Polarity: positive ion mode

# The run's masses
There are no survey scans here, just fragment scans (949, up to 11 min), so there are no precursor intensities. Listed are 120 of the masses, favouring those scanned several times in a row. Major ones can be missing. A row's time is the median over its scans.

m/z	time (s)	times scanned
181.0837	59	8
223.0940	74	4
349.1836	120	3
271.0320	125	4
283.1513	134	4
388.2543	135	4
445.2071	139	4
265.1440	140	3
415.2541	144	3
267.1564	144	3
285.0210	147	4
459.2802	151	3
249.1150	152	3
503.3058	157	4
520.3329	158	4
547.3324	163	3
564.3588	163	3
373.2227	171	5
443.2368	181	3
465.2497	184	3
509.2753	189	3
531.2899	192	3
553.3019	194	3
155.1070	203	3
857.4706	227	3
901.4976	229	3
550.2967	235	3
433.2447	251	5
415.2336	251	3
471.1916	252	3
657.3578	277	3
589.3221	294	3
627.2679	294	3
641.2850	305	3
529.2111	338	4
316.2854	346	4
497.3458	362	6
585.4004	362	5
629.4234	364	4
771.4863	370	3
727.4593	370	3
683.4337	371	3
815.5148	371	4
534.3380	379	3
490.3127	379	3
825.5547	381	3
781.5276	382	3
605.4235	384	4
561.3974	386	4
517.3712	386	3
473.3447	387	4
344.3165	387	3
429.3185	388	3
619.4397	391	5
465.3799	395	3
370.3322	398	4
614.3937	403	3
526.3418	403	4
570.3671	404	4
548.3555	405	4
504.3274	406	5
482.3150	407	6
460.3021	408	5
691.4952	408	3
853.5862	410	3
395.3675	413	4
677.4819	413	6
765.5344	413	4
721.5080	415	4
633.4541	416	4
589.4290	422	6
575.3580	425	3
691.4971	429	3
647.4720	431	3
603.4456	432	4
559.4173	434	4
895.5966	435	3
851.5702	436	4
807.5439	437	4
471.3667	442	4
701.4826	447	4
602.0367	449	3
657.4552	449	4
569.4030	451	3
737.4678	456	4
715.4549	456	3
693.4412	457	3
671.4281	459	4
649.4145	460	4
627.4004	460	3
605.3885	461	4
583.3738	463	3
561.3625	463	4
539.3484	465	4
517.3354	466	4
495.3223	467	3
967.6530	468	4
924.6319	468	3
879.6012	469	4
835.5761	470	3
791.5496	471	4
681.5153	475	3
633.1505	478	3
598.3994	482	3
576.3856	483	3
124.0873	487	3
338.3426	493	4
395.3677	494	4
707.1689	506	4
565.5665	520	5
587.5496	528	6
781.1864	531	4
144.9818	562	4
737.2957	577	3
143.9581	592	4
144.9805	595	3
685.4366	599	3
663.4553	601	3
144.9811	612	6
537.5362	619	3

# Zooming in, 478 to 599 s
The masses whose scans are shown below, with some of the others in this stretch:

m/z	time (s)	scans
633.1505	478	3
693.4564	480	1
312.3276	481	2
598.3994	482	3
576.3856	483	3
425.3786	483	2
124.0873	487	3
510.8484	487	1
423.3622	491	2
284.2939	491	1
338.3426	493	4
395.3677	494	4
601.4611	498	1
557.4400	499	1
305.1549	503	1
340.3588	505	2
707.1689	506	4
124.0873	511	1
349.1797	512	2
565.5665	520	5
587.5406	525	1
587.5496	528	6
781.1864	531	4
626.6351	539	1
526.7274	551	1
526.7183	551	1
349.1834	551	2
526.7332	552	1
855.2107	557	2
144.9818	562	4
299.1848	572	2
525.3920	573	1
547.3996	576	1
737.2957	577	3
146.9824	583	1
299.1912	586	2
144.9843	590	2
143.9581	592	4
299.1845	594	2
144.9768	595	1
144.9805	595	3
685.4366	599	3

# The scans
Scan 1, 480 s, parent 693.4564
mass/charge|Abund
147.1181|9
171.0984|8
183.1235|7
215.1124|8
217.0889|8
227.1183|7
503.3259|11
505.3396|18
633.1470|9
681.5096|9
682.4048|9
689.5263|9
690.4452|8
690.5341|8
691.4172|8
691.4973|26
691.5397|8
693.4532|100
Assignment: Ion formula C37H66NaO10+; adduct and structure open. A better scan would help confirm this.

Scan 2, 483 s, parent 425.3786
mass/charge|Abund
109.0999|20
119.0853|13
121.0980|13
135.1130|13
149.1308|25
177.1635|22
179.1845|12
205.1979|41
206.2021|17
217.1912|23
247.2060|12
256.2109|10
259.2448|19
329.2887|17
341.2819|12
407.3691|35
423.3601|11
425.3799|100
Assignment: Small ions: 135.1130 C5H15N2O2+, 119.0853 C9H11+.

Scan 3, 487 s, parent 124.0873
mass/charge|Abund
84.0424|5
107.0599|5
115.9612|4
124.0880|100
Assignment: Tentative composition C6H10N3+. A better scan would help confirm this.

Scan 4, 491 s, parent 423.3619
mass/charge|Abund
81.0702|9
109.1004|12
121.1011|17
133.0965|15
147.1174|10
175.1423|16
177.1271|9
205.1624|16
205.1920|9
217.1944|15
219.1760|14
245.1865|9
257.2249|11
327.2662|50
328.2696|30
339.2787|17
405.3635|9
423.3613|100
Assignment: Tentative composition C30H47O+.

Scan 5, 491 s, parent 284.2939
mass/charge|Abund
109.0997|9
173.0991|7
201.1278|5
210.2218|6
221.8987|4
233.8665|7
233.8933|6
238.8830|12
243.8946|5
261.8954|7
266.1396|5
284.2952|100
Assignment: Tentative composition C18H38NO+.

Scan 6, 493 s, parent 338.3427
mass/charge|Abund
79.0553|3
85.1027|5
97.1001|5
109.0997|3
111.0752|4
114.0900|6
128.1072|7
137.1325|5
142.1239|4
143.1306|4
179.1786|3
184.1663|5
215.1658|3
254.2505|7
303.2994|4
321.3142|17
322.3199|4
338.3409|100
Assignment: Ion formula C22H44NO+; adduct and structure open.

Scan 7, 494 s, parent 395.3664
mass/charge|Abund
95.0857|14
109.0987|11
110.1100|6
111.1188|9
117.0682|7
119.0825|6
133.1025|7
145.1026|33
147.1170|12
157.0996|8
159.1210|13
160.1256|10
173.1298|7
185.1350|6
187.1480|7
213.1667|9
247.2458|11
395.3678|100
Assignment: Ion formula C29H47+; adduct and structure open. A better scan would help confirm this.

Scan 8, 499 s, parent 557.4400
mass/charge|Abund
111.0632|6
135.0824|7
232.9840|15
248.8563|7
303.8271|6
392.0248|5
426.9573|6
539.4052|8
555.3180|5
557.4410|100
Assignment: Tentative composition C30H62NaO7+. This ion alone may not settle the call.

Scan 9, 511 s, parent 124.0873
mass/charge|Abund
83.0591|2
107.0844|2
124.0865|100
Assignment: Ion formula C6H10N3+; adduct and structure open. A better scan would help confirm this.

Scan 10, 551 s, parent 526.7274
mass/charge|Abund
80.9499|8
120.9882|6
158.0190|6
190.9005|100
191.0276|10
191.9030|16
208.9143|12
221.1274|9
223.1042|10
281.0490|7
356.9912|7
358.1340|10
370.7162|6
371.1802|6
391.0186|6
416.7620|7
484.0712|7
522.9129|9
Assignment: Reads as inorganic or metal-containing ion. A better scan would help confirm this.

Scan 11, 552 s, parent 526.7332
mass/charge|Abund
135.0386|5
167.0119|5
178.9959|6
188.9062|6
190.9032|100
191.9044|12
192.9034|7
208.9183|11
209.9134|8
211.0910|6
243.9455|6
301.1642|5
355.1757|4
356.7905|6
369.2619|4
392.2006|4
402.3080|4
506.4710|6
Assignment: Reads as inorganic or metal-containing ion.

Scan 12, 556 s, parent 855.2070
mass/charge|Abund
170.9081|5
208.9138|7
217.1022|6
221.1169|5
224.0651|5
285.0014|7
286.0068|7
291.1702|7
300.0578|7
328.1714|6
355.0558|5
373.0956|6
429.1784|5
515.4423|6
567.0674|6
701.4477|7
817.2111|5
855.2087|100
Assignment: Tentative composition C42H40NaO18+. A better scan would help confirm this.

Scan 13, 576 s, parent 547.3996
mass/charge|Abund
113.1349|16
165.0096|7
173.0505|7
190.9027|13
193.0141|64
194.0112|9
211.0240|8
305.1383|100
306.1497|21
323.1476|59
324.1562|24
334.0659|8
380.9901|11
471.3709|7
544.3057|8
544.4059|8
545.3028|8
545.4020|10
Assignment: Ion C33H55O6+, likely [M+H]+ of C33H54O6; structure open.
Chance of each structure for C33H54O6 [M+H]+:
Tris(2-ethylhexyl)trimellitate, CCCCC(CC)COC(=O)c1ccc(C(=O)OCC(CC)CCCC)c(C(=O)OCC(CC)CCCC)c1, p=0.23
trioctyl benzene-1,2,4-tricarboxylate, CCCCCCCCOC(=O)c1ccc(C(=O)OCCCCCCCC)c(C(=O)OCCCCCCCC)c1, p=0.20
tris(2-methylheptyl) benzene-1,2,4-tricarboxylate, CCCCCC(C)COC(=O)c1ccc(C(=O)OCC(C)CCCCC)c(C(=O)OCC(C)CCCCC)c1, p=0.09
not listed, p=0.48
Peak assignments:
m/z 211.0240 C9H7O6+
m/z 305.1383 C17H21O5+
m/z 323.1476 C17H23O6+
m/z 324.1562 C17H24O6+•

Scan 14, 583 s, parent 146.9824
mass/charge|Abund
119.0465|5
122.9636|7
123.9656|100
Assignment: Reads as inorganic or metal-containing ion. A better scan would help confirm this.

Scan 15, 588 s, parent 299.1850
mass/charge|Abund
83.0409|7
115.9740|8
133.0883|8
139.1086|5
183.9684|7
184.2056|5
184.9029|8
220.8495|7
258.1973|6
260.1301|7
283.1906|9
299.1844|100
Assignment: Tentative composition C16H27O5+. A better scan would help confirm this.

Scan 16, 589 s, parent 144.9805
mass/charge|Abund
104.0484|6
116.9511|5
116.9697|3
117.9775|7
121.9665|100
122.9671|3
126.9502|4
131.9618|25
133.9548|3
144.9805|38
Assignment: Reads as inorganic or metal-containing ion.

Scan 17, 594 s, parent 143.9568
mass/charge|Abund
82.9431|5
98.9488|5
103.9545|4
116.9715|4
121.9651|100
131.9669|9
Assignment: Reads as inorganic or metal-containing ion. A better scan would help confirm this.

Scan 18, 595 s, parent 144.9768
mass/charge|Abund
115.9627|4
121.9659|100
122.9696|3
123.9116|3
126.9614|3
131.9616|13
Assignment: Reads as inorganic or metal-containing ion.

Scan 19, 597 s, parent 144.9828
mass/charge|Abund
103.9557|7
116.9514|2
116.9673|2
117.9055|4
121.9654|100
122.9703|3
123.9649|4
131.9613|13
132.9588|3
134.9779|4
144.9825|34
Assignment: Reads as inorganic or metal-containing ion.

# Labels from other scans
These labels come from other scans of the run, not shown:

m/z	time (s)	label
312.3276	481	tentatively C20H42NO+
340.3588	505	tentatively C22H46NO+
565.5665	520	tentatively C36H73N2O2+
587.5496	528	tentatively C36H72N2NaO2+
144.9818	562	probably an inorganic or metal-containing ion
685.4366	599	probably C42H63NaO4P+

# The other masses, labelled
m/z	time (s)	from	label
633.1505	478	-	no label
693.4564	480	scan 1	probably C37H66NaO10+
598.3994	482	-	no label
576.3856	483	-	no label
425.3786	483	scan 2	no label
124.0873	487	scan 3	tentatively C6H10N3+
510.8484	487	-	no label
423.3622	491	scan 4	tentatively C30H47O+
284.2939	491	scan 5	tentatively C18H38NO+
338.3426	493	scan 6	probably C22H44NO+
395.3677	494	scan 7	probably C29H47+
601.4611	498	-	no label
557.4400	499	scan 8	tentatively C30H62NaO7+
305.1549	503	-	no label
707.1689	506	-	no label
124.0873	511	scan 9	probably C6H10N3+
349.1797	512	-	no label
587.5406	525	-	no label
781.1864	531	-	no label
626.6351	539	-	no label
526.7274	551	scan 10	probably an inorganic or metal-containing ion
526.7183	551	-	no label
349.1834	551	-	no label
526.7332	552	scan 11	probably an inorganic or metal-containing ion
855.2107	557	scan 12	tentatively C42H40NaO18+
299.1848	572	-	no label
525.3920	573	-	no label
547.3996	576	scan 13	probably C33H54O6 [M+H]+
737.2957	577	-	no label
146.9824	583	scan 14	probably an inorganic or metal-containing ion
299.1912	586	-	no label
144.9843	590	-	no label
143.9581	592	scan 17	probably an inorganic or metal-containing ion
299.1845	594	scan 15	tentatively C16H27O5+
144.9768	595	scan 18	probably an inorganic or metal-containing ion
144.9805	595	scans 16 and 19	probably an inorganic or metal-containing ion